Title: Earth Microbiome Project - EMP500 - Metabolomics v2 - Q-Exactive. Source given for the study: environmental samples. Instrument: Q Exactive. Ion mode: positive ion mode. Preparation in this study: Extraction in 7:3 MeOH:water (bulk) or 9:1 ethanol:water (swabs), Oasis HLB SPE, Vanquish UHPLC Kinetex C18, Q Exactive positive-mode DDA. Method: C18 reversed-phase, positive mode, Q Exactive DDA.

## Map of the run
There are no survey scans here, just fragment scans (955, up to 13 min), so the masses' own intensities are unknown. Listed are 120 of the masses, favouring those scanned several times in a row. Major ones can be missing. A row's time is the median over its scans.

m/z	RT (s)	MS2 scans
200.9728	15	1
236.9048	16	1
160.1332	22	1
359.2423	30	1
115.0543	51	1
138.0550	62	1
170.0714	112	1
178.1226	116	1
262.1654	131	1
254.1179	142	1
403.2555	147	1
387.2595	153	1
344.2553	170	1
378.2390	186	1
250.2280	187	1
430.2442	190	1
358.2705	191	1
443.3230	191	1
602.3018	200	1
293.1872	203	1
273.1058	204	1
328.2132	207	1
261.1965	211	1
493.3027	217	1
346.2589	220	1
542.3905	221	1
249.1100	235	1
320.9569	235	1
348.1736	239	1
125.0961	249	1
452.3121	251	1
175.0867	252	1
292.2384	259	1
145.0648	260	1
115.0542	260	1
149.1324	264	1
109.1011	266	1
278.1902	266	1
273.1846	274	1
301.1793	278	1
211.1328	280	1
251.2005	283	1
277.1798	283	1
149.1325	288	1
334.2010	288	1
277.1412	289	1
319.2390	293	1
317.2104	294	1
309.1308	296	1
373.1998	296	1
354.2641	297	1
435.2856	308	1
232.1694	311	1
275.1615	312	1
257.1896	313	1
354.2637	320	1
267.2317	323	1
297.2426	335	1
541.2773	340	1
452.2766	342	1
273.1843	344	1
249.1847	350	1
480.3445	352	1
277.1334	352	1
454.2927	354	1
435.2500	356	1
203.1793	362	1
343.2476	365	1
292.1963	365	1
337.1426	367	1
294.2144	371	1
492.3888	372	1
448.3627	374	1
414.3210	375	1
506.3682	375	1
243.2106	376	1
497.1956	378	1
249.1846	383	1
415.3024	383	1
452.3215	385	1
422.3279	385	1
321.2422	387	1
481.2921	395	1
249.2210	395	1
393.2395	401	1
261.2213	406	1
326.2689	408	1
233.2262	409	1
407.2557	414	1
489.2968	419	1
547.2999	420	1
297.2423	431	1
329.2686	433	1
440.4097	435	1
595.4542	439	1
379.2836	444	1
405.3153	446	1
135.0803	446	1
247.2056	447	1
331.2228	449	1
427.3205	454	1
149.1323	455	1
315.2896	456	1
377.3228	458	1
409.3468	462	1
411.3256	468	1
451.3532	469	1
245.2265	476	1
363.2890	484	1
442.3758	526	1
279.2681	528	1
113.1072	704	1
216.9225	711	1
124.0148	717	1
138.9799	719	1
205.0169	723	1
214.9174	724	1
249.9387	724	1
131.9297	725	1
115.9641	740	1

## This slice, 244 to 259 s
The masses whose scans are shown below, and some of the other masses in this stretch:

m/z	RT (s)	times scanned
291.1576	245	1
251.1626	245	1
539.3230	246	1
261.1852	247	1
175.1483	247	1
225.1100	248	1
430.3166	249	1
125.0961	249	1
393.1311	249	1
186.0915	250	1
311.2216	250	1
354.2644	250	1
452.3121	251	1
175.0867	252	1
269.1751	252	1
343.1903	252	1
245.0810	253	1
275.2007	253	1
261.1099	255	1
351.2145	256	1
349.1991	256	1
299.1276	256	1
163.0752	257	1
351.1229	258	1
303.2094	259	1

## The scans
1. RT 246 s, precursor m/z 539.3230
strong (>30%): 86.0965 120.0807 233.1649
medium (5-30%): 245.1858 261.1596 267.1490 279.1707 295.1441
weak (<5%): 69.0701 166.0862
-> Ion C30H43N4O5+, likely [M+H]+ of C30H42N4O5; structure open. (p = 0.96).
Peaks: m/z 295.1441 C18H19N2O2+ | m/z 279.1707 C15H23N2O3+ | m/z 267.1490 C17H19N2O+ | m/z 261.1596 C15H21N2O2+ | m/z 245.1858 C12H25N2O3+ | m/z 233.1649 C14H21N2O+ | m/z 166.0862 C9H12NO2+ | m/z 120.0807 C8H10N+ | m/z 86.0965 C5H12N+ | m/z 69.0701 C5H9+

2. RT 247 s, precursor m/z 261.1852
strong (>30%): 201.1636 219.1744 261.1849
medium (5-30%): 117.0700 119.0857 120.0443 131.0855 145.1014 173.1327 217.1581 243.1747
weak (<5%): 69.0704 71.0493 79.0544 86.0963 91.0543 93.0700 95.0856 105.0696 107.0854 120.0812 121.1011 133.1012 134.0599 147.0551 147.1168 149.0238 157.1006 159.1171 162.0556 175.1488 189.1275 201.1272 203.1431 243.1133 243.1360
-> Ion formula C17H25O2+; adduct and structure open. (p = 0.98).
Peaks: m/z 261.1849 precursor | m/z 243.1747 C17H23O+ (loss of H2O) | m/z 219.1744 C15H23O+ (loss of C2H2O) | m/z 217.1581 C15H21O+ (loss of C2H4O) | m/z 203.1431 C14H19O+ (loss of C3H6O) | m/z 201.1636 C15H21+ (loss of C2H4O2) | m/z 201.1272 C14H17O+ (loss of C3H8O) | m/z 189.1275 C13H17O+ (loss of C4H8O) | m/z 175.1488 C13H19+ (loss of C4H6O2) | m/z 173.1327 C13H17+ (loss of C4H8O2) | m/z 159.1171 C12H15+ | m/z 157.1006 C12H13+ | m/z 147.1168 C11H15+ | m/z 145.1014 C11H13+ | m/z 133.1012 C10H13+ | m/z 131.0855 C10H11+ | m/z 121.1011 C9H13+ | m/z 119.0857 C9H11+ | m/z 117.0700 C9H9+ | m/z 107.0854 C8H11+ | m/z 105.0696 C8H9+ | m/z 95.0856 C7H11+ | m/z 93.0700 C7H9+ | m/z 91.0543 C7H7+ | m/z 79.0544 C6H7+ | m/z 71.0493 C4H7O+ | m/z 69.0704 C5H9+

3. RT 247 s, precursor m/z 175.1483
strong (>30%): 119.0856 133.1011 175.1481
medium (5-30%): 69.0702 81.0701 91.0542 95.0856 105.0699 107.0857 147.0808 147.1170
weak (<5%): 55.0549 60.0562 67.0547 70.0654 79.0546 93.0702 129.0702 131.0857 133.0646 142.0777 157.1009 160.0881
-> Ion formula C13H19+; adduct and structure open. (p = 1.00).
Structure candidates for C13H20O [M+H-H2O]+, most likely first: 2,5,5-trimethyl-1,3,6,7-tetrahydronaphthalen-2-ol, CC1(O)CC=C2C(=CCCC2(C)C)C1 (0.12) | CC1=CC2=CC(O)CC(C)(C)C2CC1 (in silico) (0.03) | other (0.85)
Peaks: m/z 175.1481 precursor | m/z 147.1170 C11H15+ (loss of C2H4) | m/z 133.1011 C10H13+ (loss of C3H6) | m/z 131.0857 C10H11+ (loss of C3H8) | m/z 119.0856 C9H11+ (loss of C4H8) | m/z 107.0857 C8H11+ (loss of C5H8) | m/z 105.0699 C8H9+ (loss of C5H10) | m/z 95.0856 C7H11+ (loss of C6H8) | m/z 93.0702 C7H9+ (loss of C6H10) | m/z 91.0542 C7H7+ (loss of C6H12) | m/z 81.0701 C6H9+ (loss of C7H10) | m/z 79.0546 C6H7+ (loss of C7H12) | m/z 69.0702 C5H9+ | m/z 67.0547 C5H7+ | m/z 55.0549 C4H7+

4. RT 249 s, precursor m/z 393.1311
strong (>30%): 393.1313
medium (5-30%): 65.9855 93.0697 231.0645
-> Tentative composition C21H22NaO6+. (p = 0.68).
Peaks: m/z 393.1313 precursor | m/z 231.0645 C13H11O4+ | m/z 93.0697 C7H9+

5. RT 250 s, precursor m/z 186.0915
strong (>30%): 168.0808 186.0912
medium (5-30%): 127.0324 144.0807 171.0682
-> Ion C12H12NO+, likely [M+H]+ of C12H11NO; structure open. (p = 0.96).
Structure candidates for C12H11NO [M+H]+, most likely first: 4-(1H-indol-3-yl)but-3-en-2-one, CC(=O)C=Cc1c[nH]c2ccccc12 (0.25) | 4-(1H-indol-5-yl)but-3-en-2-one, CC(=O)C=Cc1ccc2[nH]ccc2c1 (0.04) | other (0.71)
Peaks: m/z 186.0912 precursor | m/z 171.0682 C11H9NO+• | m/z 168.0808 C12H10N+ (loss of H2O) | m/z 144.0807 C10H10N+ (loss of C2H2O)

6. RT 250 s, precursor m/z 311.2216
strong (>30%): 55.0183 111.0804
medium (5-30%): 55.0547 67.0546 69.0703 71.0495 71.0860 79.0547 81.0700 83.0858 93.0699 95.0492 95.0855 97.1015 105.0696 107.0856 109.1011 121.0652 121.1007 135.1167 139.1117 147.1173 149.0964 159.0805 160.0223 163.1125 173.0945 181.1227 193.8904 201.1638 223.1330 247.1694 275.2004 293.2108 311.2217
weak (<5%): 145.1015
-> Ion formula C18H31O4+; adduct and structure open. (p = 0.99).
Peaks: m/z 311.2217 precursor | m/z 293.2108 C18H29O3+ (loss of H2O) | m/z 275.2004 C18H27O2+ (loss of 2 H2O) | m/z 247.1694 C16H23O2+ | m/z 223.1330 C13H19O3+ (loss of C5H12O) | m/z 201.1638 C15H21+ | m/z 181.1227 C11H17O2+ | m/z 163.1125 C11H15O+ | m/z 159.0805 C11H11O+ | m/z 149.0964 C10H13O+ | m/z 147.1173 C11H15+ | m/z 145.1015 C11H13+ | m/z 139.1117 C9H15O+ | m/z 135.1167 C10H15+ | m/z 121.1007 C9H13+ | m/z 121.0652 C8H9O+ | m/z 111.0804 C7H11O+ | m/z 109.1011 C8H13+ | m/z 107.0856 C8H11+ | m/z 105.0696 C8H9+ | m/z 97.1015 C7H13+ | m/z 95.0855 C7H11+ | m/z 95.0492 C6H7O+ | m/z 93.0699 C7H9+ | m/z 83.0858 C6H11+ | m/z 81.0700 C6H9+ | m/z 79.0547 C6H7+ | m/z 71.0860 C5H11+ | m/z 71.0495 C4H7O+ | m/z 69.0703 C5H9+ | m/z 67.0546 C5H7+ | m/z 55.0547 C4H7+ | m/z 55.0183 C3H3O+

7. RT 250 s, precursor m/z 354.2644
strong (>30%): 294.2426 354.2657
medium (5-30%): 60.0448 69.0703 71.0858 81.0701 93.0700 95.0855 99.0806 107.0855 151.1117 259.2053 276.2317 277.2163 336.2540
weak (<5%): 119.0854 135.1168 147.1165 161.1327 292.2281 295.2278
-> Ion formula C20H36NO4+; adduct and structure open. (p = 1.00).
Peaks: m/z 354.2657 precursor | m/z 336.2540 C20H34NO3+ (loss of H2O) | m/z 294.2426 C18H32NO2+ (loss of C2H4O2) | m/z 277.2163 C18H29O2+ (loss of C2H7NO2) | m/z 276.2317 C18H30NO+ (loss of C2H6O3) | m/z 259.2053 C18H27O+ | m/z 161.1327 C12H17+ | m/z 151.1117 C10H15O+ | m/z 147.1165 C11H15+ | m/z 135.1168 C10H15+ | m/z 119.0854 C9H11+ | m/z 107.0855 C8H11+ | m/z 99.0806 C6H11O+ | m/z 95.0855 C7H11+ | m/z 93.0700 C7H9+ | m/z 81.0701 C6H9+ | m/z 71.0858 C5H11+ | m/z 69.0703 C5H9+ | m/z 60.0448 C2H6NO+

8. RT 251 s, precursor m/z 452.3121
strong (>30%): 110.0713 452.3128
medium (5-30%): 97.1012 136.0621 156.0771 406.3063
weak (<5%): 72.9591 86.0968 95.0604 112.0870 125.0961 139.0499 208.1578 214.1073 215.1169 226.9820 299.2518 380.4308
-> Ion C24H42N3O5+, likely [M+H]+ of C24H41N3O5; structure open. (p = 0.91). Class: Carboxylic acids and derivatives.
Structure candidates for C24H41N3O5 [M+H]+, most likely first: O=C(O)CCCCCCCCCCCCCCCCC(=O)NC(Cc1cnc[nH]1)C(=O)O (in silico) (0.12) | O=C(CCCCCCCC1OC1CCCCCCCCO)NC(Cc1cnc[nH]1)C(=O)O (in silico) (0.04) | other (0.84)
Peaks: m/z 452.3128 precursor | m/z 406.3063 C23H40N3O3+ (loss of CH2O2) | m/z 215.1169 C13H15N2O+ | m/z 214.1073 C10H16NO4+ | m/z 156.0771 C6H10N3O2+ | m/z 139.0499 C6H7N2O2+ | m/z 136.0621 C7H8N2O+• | m/z 125.0961 C8H13O+ | m/z 112.0870 C5H10N3+ | m/z 110.0713 C5H8N3+ | m/z 97.1012 C7H13+ | m/z 95.0604 C5H7N2+ | m/z 86.0968 C5H12N+

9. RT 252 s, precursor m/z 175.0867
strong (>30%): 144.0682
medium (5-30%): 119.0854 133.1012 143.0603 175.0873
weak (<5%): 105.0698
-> Ion C10H11N2O+, likely [M+H]+ of C10H10N2O; structure open. (p = 0.78).
Peaks: m/z 175.0873 precursor | m/z 144.0682 C9H8N2+• | m/z 143.0603 C9H7N2+ (loss of CH4O) | m/z 119.0854 C9H11+ (loss of CN2O) | m/z 105.0698 C8H9+ (loss of C2H2N2O)

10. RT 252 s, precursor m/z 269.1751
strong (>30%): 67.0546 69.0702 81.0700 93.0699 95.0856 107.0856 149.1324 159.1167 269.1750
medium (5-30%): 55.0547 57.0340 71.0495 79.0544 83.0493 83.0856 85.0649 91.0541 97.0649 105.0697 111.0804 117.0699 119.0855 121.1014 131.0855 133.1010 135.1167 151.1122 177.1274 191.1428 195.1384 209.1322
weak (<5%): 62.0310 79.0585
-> Ion formula C15H25O4+; adduct and structure open. (p = 1.00).
Peaks: m/z 269.1750 precursor | m/z 195.1384 C12H19O2+ (loss of C3H6O2) | m/z 191.1428 C13H19O+ (loss of C2H6O3) | m/z 177.1274 C12H17O+ (loss of C3H8O3) | m/z 159.1167 C12H15+ | m/z 151.1122 C10H15O+ | m/z 149.1324 C11H17+ | m/z 135.1167 C10H15+ | m/z 133.1010 C10H13+ | m/z 131.0855 C10H11+ | m/z 121.1014 C9H13+ | m/z 119.0855 C9H11+ | m/z 117.0699 C9H9+ | m/z 111.0804 C7H11O+ | m/z 107.0856 C8H11+ | m/z 105.0697 C8H9+ | m/z 97.0649 C6H9O+ | m/z 95.0856 C7H11+ | m/z 93.0699 C7H9+ | m/z 91.0541 C7H7+ | m/z 85.0649 C5H9O+ | m/z 83.0856 C6H11+ | m/z 83.0493 C5H7O+ | m/z 81.0700 C6H9+ | m/z 79.0544 C6H7+ | m/z 71.0495 C4H7O+ | m/z 69.0702 C5H9+ | m/z 67.0546 C5H7+ | m/z 57.0340 C3H5O+ | m/z 55.0547 C4H7+

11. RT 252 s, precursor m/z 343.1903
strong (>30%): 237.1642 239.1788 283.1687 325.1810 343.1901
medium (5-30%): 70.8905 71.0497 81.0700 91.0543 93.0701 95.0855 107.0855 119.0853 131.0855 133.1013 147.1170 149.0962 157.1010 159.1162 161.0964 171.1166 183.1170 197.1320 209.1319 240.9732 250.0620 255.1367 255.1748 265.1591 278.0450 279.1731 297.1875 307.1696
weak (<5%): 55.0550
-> Ion formula C21H27O4+; adduct and structure open. (p = 0.98).
Peaks: m/z 343.1901 precursor | m/z 307.1696 C21H23O2+ (loss of 2 H2O) | m/z 283.1687 C19H23O2+ (loss of C2H4O2) | m/z 265.1591 C19H21O+ (loss of C2H6O3) | m/z 255.1748 C18H23O+ (loss of C3H4O3) | m/z 239.1788 C18H23+ | m/z 237.1642 C18H21+ | m/z 209.1319 C16H17+ | m/z 197.1320 C15H17+ | m/z 183.1170 C14H15+ | m/z 171.1166 C13H15+ | m/z 161.0964 C11H13O+ | m/z 159.1162 C12H15+ | m/z 157.1010 C12H13+ | m/z 149.0962 C10H13O+ | m/z 147.1170 C11H15+ | m/z 133.1013 C10H13+ | m/z 131.0855 C10H11+ | m/z 119.0853 C9H11+ | m/z 107.0855 C8H11+ | m/z 95.0855 C7H11+ | m/z 93.0701 C7H9+ | m/z 91.0543 C7H7+ | m/z 81.0700 C6H9+ | m/z 71.0497 C4H7O+ | m/z 55.0550 C4H7+

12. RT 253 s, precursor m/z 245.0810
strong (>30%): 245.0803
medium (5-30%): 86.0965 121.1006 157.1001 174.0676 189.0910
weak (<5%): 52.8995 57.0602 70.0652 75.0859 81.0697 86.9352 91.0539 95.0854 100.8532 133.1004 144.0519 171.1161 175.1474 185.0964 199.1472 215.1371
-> Fragments with one fitting formula: 91.0539 C7H7+, 86.0965 C5H12N+, 81.0697 C6H9+, 70.0652 C4H8N+. Possible markers: 86.0965 (leucine or isoleucine immonium), 70.0652 (proline immonium).

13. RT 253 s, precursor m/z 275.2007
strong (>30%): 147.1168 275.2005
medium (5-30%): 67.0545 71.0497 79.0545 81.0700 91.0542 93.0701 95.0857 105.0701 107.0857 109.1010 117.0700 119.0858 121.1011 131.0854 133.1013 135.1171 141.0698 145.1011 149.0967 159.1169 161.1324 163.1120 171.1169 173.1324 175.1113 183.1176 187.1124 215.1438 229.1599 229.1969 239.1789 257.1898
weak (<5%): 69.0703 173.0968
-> Ion formula C18H27O2+; adduct and structure open. (p = 1.00). Class: Fatty Acyls.
Peaks: m/z 275.2005 precursor | m/z 257.1898 C18H25O+ (loss of H2O) | m/z 239.1789 C18H23+ (loss of 2 H2O) | m/z 215.1438 C15H19O+ (loss of C3H8O) | m/z 187.1124 C13H15O+ (loss of C5H12O) | m/z 175.1113 C12H15O+ | m/z 173.1324 C13H17+ | m/z 173.0968 C12H13O+ | m/z 171.1169 C13H15+ | m/z 163.1120 C11H15O+ | m/z 161.1324 C12H17+ | m/z 159.1169 C12H15+ | m/z 149.0967 C10H13O+ | m/z 147.1168 C11H15+ | m/z 145.1011 C11H13+ | m/z 141.0698 C11H9+ | m/z 135.1171 C10H15+ | m/z 133.1013 C10H13+ | m/z 131.0854 C10H11+ | m/z 121.1011 C9H13+ | m/z 119.0858 C9H11+ | m/z 117.0700 C9H9+ | m/z 109.1010 C8H13+ | m/z 107.0857 C8H11+ | m/z 105.0701 C8H9+ | m/z 95.0857 C7H11+ | m/z 93.0701 C7H9+ | m/z 91.0542 C7H7+ | m/z 81.0700 C6H9+ | m/z 79.0545 C6H7+ | m/z 71.0497 C4H7O+ | m/z 69.0703 C5H9+ | m/z 67.0545 C5H7+

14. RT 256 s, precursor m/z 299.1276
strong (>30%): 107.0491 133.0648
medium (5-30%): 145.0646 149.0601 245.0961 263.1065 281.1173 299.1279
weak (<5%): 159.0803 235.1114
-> Putatively Enterolactone (C18H18O4, [M+H]+): O=C1OCC(Cc2cccc(O)c2)C1Cc1cccc(O)c1 No standard was run, so an isomer is possible. (Furanoid lignans).
Peaks: m/z 299.1279 precursor | m/z 281.1173 C18H17O3+ (loss of H2O) | m/z 263.1065 C18H15O2+ (loss of 2 H2O) | m/z 245.0961 C18H13O+ (loss of 3 H2O) | m/z 235.1114 C17H15O+ (loss of CH2O2 + H2O) | m/z 159.0803 C11H11O+ | m/z 149.0601 C9H9O2+ | m/z 145.0646 C10H9O+ | m/z 133.0648 C9H9O+ | m/z 107.0491 C7H7O+

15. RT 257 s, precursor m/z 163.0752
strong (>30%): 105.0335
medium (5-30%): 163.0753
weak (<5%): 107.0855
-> Ion formula C10H11O2+; adduct and structure open. (p = 1.00).
Structure candidates for C10H10O2 [M+H]+, most likely first: Allyl benzoate, C=CCOC(=O)c1ccccc1 (0.38) | Benzoylacetone, CC(=O)CC(=O)c1ccccc1 (0.10) | cyclopropyl benzoate, O=C(OC1CC1)c1ccccc1 (0.06) | other (0.46)
Peaks: m/z 163.0753 precursor | m/z 107.0855 C8H11+ (loss of C2O2) | m/z 105.0335 C7H5O+ (loss of C3H6O)

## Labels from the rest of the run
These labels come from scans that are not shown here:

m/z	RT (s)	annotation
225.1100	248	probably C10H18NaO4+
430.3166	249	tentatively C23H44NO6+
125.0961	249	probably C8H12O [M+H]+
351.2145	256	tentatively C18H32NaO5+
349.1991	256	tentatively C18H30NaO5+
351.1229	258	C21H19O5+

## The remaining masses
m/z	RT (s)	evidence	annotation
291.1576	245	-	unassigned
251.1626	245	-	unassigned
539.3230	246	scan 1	probably C30H42N4O5 [M+H]+
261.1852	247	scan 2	C17H25O2+
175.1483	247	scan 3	C13H19+
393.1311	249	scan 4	tentatively C21H22NaO6+
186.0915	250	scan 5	probably C12H11NO [M+H]+
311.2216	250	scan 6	C18H31O4+
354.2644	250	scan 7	C20H36NO4+
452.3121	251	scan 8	probably C24H41N3O5 [M+H]+
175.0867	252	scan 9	probably C10H10N2O [M+H]+
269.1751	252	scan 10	C15H25O4+
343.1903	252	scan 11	C21H27O4+
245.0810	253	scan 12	unassigned
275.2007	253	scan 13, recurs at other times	C18H27O2+ (perhaps background, or a peak's tail)
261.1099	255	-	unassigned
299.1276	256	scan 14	putatively Enterolactone, C18H18O4 [M+H]+
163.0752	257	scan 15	C10H11O2+
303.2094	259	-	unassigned